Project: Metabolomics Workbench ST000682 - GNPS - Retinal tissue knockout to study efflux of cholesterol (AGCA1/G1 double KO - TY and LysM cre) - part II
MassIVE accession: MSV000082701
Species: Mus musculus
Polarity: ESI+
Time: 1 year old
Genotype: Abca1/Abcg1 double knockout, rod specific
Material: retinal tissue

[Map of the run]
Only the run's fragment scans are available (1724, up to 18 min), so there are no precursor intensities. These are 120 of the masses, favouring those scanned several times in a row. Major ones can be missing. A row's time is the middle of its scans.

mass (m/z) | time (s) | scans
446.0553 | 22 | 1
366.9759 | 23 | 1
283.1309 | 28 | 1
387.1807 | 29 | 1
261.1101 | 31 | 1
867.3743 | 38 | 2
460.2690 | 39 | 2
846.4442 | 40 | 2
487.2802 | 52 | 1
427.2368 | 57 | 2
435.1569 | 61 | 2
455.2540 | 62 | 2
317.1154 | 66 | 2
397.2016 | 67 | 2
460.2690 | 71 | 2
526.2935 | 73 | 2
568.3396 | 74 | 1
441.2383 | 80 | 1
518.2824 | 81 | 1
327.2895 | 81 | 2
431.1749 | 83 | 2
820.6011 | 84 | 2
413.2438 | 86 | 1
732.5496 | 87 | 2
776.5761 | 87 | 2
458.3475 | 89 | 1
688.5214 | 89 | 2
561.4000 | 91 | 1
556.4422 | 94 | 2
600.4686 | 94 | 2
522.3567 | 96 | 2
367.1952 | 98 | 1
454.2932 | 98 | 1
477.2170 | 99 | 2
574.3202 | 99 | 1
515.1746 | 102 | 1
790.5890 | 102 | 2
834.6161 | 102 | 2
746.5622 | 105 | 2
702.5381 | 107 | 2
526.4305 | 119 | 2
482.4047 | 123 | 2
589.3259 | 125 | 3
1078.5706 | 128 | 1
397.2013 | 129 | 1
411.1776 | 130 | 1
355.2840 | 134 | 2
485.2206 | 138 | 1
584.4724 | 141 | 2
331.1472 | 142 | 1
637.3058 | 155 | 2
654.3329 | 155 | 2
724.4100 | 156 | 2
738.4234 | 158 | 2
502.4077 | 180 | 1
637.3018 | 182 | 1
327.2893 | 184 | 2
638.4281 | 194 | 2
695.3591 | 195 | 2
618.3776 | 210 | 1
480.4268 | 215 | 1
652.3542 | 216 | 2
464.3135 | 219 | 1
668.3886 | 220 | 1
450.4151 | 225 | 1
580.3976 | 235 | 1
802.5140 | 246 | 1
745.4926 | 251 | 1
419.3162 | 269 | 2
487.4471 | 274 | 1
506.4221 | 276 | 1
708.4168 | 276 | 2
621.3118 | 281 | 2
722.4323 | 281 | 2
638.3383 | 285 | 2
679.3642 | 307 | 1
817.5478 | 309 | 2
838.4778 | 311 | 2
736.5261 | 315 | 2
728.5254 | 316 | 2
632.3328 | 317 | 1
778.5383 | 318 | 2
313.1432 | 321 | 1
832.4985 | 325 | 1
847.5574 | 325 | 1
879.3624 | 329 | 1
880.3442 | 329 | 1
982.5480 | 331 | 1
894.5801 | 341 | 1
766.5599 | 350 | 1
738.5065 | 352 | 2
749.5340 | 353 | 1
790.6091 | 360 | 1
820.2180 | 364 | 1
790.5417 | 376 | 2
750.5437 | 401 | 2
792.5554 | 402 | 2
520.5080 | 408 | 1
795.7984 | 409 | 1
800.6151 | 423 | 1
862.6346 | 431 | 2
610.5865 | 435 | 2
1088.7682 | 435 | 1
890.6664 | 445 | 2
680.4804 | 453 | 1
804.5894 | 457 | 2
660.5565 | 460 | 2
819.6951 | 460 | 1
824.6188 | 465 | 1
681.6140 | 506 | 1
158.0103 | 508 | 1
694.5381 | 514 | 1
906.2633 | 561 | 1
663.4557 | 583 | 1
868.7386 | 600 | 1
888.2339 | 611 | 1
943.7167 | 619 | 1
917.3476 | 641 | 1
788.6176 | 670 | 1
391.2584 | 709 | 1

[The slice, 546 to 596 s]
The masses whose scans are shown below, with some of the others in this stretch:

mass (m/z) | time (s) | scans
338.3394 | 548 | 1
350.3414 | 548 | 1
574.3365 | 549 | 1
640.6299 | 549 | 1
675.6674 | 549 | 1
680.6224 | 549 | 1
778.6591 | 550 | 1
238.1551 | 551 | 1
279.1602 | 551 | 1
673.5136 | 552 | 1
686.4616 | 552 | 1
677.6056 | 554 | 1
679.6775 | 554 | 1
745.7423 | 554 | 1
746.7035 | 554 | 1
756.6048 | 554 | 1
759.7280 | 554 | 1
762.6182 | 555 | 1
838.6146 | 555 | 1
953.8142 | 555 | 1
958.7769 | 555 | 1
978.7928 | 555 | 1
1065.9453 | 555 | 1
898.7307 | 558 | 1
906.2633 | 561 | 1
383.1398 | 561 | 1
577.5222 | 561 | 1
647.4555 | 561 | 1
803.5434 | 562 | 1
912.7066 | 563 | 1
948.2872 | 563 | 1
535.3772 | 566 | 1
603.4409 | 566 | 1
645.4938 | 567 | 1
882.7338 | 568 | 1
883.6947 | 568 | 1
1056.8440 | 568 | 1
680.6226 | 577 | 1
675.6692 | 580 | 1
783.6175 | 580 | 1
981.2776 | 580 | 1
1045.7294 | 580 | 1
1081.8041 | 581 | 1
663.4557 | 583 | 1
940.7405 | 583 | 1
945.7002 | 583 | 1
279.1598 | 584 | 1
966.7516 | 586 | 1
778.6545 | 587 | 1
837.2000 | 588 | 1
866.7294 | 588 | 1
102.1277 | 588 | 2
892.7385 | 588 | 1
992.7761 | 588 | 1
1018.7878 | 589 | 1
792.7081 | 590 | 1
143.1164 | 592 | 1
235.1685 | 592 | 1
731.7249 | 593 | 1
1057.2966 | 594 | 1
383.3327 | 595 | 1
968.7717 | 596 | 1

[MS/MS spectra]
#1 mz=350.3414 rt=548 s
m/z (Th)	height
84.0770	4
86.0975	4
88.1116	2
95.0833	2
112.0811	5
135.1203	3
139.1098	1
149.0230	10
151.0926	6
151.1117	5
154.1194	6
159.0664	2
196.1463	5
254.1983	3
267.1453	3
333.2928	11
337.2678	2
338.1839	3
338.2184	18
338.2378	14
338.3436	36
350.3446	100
By mass alone: 88.1116 C5H14N+, 86.0975 C5H12N+.

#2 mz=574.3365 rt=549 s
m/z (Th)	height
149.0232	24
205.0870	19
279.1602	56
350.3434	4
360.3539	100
Formula candidates: C25H53NO11P+ 0.18.

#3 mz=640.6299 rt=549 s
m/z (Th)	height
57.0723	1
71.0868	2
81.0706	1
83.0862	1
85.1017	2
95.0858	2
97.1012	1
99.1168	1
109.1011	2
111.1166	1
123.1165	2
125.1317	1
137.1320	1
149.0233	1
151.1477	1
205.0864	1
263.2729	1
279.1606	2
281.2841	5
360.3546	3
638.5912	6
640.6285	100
By mass alone: 151.1477 C11H19+, 137.1320 C10H17+, 125.1317 C9H17+, 123.1165 C9H15+, 111.1166 C8H15+, 109.1011 C8H13+, 99.1168 C7H15+, 97.1012 C7H13+, 95.0858 C7H11+, 85.1017 C6H13+, 83.0862 C6H11+, 81.0706 C6H9+.

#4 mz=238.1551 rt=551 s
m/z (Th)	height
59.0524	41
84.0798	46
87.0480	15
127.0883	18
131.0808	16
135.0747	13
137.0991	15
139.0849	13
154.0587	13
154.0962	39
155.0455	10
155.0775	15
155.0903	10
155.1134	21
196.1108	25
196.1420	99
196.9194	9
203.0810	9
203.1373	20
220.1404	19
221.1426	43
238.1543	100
By mass alone: 131.0808 C5H11N2O2+, 84.0798 C5H10N+. Possible markers: 84.0798 (lysine or pipecolate immonium).

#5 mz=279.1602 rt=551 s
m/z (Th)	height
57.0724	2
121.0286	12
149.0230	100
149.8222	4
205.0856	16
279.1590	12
Ion C16H23O4+, likely [M+H]+ of C16H22O4; structure open. Likely class: Benzene and substituted derivatives.
Possible structures for C16H22O4 [M+H]+ (probability):
  Octyl hydrogen phthalate, CCCCCCCCOC(=O)c1ccccc1C(=O)O 0.49
  Dibutyl phthalate, CCCCOC(=O)c1ccccc1C(=O)OCCCC 0.09
  Diisobutyl phthalate, CC(C)COC(=O)c1ccccc1C(=O)OCC(C)C 0.04
  other 0.38
Peaks:
  121.0286: C7H5O2+
  149.0230: C8H5O3+
  205.0856: C12H13O3+ (C4H10O lost)
  279.1590: precursor

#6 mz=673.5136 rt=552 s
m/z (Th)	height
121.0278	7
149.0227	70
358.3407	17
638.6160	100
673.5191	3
Reads as inorganic or metal-containing ion. A better scan would help confirm this.

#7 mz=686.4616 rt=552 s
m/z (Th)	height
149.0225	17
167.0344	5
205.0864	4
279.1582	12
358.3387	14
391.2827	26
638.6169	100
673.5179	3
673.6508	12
Ion formula probably C40H64NO8+. Another ion of the same compound would help confirm this. Much of the strong signal is not assigned to this ion.

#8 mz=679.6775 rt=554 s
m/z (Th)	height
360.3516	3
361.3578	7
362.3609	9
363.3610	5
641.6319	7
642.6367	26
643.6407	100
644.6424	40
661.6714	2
Reads as inorganic or metal-containing ion.

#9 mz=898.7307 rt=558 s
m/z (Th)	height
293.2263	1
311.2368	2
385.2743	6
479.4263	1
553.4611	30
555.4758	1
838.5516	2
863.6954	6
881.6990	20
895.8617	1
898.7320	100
Ion formula probably C59H96NO5+.
Peaks:
  293.2263: C22H29+
  311.2368: C22H31O+
  385.2743: C25H37O3+
  479.4263: C34H55O+
  553.4611: C37H61O3+
  863.6954: C59H91O4+ (H2O + NH3 lost)
  881.6990: C59H93O5+ (NH3 lost)
  898.7320: precursor

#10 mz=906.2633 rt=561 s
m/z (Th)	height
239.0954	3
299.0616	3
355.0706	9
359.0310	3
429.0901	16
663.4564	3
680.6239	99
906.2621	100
Reads as siloxane background ion. A better scan would help confirm this.

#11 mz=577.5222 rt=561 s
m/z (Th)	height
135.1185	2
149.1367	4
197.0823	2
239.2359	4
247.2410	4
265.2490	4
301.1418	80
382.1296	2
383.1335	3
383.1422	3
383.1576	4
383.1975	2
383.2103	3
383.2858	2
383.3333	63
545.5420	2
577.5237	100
Formula candidates: C37H69O4+ 0.21.

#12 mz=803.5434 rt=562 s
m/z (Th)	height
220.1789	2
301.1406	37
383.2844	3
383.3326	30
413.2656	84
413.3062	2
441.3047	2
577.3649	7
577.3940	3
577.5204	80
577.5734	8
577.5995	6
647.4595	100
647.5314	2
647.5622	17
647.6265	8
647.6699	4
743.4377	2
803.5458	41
Ion formula probably C48H76NaO8+.
Peaks:
  301.1406: C16H22NaO4+
  383.3326: C27H43O+
  413.2656: C24H38NaO4+
  577.5734: C42H73+
  803.5458: precursor

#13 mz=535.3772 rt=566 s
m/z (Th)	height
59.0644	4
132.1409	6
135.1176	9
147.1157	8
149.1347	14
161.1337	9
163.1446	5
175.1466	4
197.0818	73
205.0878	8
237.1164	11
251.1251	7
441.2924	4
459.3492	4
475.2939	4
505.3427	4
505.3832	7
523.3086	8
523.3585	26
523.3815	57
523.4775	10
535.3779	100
By mass alone: 161.1337 C12H17+, 135.1176 C10H15+.

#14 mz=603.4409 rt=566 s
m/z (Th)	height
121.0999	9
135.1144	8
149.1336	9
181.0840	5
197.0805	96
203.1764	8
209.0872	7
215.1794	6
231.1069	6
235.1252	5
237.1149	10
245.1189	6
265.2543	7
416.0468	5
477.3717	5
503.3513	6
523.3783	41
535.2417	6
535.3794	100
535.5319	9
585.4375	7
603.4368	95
Precursor loses C5H8 to 535.3794. By mass alone: 149.1336 C11H17+.

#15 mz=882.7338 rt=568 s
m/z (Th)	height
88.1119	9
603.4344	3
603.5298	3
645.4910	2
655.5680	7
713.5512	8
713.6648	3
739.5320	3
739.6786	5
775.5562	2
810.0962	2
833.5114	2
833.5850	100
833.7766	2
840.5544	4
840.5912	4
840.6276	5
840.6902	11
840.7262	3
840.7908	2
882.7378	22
Precursor loses C3H6 to 840.6902. By mass alone: 88.1119 C5H14N+.

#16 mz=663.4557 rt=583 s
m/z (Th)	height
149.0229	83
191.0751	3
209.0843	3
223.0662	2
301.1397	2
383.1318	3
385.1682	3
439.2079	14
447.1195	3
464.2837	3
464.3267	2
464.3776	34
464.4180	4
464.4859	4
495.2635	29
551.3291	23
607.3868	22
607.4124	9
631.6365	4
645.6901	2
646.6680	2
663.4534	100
Ion formula probably C42H64O4P+.

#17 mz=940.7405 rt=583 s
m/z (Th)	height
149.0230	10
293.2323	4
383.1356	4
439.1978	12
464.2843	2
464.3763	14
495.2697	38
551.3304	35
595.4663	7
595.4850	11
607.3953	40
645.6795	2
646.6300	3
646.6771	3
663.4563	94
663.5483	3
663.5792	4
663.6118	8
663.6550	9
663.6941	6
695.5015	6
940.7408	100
Ion formula probably C61H98NO6+.

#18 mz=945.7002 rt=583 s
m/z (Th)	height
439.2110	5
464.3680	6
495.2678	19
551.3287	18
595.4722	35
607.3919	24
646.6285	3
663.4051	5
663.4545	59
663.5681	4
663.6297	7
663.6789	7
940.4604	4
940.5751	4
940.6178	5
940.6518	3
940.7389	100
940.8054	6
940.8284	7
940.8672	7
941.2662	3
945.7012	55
The ion is C61H94NaO6+. Another ion of the same compound would help confirm this.

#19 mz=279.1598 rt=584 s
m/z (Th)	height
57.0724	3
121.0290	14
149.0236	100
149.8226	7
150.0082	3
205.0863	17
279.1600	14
[M+H]+ of C16H22O4; probably Dibutyl phthalate, CCCCOC(=O)c1ccccc1C(=O)OCCCC or a near isomer.
Peaks:
  121.0290: C7H5O2+
  149.0236: C8H5O3+
  205.0863: C12H13O3+ (C4H10O lost)
  279.1600: precursor

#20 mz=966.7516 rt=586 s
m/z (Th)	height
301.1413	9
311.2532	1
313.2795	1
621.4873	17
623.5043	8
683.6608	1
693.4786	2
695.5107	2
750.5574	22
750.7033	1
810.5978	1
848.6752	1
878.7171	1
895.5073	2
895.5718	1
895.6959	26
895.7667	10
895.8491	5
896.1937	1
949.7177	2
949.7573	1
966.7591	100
[M+NH4]+ of TG 60:13, C63H96O6 (rule-based lipid annotation). Sum composition; the individual chains are not resolved.
Peaks:
  621.4873: C41H65O4+
  623.5043: C41H67O4+
  750.5574: C51H74O4+•
  895.6959: C63H91O3+
  966.7591: precursor

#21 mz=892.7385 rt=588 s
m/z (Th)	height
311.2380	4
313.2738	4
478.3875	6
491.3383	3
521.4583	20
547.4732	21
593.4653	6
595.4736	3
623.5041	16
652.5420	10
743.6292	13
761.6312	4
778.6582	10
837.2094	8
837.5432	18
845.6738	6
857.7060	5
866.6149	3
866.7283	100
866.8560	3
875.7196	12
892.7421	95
Ion formula probably C57H98NO6+.
Peaks:
  478.3875: C29H52NO4+
  521.4583: C33H61O4+
  547.4732: C35H63O4+
  623.5041: C41H67O4+
  652.5420: C43H72O4+•
  743.6292: C51H83O3+
  857.7060: C57H93O5+ (H2O + NH3 lost)
  866.7283: C55H96NO6+ (C2H2 lost)
  892.7421: precursor

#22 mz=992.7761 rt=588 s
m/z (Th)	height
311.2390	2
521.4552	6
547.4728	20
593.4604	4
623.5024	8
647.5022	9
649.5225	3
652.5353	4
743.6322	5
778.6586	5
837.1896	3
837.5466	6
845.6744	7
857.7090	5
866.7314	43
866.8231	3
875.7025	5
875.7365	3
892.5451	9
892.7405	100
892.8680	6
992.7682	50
Ion formula probably C65H102NO6+. Likely class: Glycerolipids. A better scan would help confirm this.
Peaks:
  547.4728: C35H63O4+
  623.5024: C41H67O4+
  647.5022: C43H67O4+
  743.6322: C51H83O3+
  875.7025: C64H91O+
  892.7405: C57H98NO6+
  992.7682: precursor

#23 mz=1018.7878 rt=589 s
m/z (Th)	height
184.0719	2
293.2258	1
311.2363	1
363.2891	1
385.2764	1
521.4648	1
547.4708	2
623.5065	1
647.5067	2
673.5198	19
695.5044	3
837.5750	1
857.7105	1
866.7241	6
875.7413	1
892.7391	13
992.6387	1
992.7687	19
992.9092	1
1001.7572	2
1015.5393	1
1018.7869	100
The ion is C67H104NO6+. Likely class: Glycerolipids.
Peaks:
  311.2363: C22H31O+
  673.5198: C45H69O4+
  695.5044: C47H67O4+
  992.7687: C65H102NO6+ (C2H2 lost)
  1001.7572: C67H101O6+ (NH3 lost)
  1018.7869: precursor

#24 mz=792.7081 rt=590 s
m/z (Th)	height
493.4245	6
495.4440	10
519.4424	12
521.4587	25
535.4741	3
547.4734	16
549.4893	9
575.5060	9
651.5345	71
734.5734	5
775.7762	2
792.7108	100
Level 3: TG 46:2 | C49H90O6 | [M+NH4]+. Sum composition; the individual chains are not resolved.
Peaks:
  493.4245: C31H57O4+
  495.4440: C31H59O4+
  519.4424: C33H59O4+
  521.4587: C33H61O4+
  547.4734: C35H63O4+
  549.4893: C35H65O4+
  575.5060: C37H67O4+
  792.7108: precursor

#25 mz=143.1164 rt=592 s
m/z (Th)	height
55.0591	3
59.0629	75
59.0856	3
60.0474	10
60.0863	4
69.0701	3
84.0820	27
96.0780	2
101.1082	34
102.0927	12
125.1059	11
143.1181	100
Precursor loses H2O to 125.1059. By mass alone: 101.1082 C5H13N2+.

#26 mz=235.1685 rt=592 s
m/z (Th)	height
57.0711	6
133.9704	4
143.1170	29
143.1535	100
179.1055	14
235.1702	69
The ion is C15H23O2+. A better scan would help confirm this. Much of the strong signal is not assigned to this ion.

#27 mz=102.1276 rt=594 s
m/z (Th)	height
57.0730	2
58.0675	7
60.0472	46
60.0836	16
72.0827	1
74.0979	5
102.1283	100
Ion formula probably C6H16N+.

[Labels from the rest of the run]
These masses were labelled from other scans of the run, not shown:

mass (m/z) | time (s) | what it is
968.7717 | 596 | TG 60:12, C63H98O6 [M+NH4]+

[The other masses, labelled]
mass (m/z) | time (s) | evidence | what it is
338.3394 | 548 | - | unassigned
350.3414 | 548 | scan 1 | unassigned
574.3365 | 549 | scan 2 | unassigned
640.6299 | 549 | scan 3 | unassigned
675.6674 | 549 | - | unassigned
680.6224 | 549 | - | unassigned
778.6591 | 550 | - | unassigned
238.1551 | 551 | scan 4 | unassigned
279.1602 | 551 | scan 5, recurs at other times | probably C16H22O4 [M+H]+ (perhaps background, or a peak's tail)
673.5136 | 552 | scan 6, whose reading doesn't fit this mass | unassigned
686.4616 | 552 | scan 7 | tentatively C40H64NO8+ (the spectrum may be mixed)
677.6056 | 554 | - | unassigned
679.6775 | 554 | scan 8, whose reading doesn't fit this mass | unassigned
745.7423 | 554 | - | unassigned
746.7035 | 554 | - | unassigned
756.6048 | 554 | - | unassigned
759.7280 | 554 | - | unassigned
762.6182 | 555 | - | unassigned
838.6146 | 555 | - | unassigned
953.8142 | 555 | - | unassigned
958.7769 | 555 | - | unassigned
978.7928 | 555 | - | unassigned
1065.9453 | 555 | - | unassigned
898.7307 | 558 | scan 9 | tentatively C59H96NO5+
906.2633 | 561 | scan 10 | probably a siloxane background ion
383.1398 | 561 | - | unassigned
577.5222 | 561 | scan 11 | unassigned
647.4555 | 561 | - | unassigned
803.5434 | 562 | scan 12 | tentatively C48H76NaO8+
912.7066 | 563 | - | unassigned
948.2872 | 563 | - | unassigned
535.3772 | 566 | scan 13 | unassigned
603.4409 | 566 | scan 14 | unassigned
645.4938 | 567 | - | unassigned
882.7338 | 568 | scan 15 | unassigned
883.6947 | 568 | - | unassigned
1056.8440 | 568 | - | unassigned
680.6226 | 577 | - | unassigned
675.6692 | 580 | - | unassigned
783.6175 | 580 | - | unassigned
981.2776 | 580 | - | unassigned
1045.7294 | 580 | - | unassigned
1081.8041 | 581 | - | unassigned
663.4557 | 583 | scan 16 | tentatively C42H64O4P+
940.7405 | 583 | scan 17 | tentatively C61H98NO6+
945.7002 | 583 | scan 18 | probably C61H94NaO6+
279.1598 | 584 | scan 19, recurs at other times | likely Dibutyl phthalate or an isomer, C16H22O4 [M+H]+, usually a lab contaminant (perhaps background, or a peak's tail)
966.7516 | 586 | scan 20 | TG 60:13, C63H96O6 [M+NH4]+
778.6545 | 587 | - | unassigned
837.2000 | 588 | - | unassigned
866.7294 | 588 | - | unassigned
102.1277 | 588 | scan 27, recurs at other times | tentatively C6H16N+ (perhaps background, or a peak's tail)
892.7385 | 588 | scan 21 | tentatively C57H98NO6+
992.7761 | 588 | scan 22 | tentatively C65H102NO6+
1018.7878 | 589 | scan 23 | C67H104NO6+
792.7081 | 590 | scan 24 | TG 46:2, C49H90O6 [M+NH4]+
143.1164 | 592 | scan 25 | unassigned
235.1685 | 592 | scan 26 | probably C15H23O2+ (the spectrum may be mixed)
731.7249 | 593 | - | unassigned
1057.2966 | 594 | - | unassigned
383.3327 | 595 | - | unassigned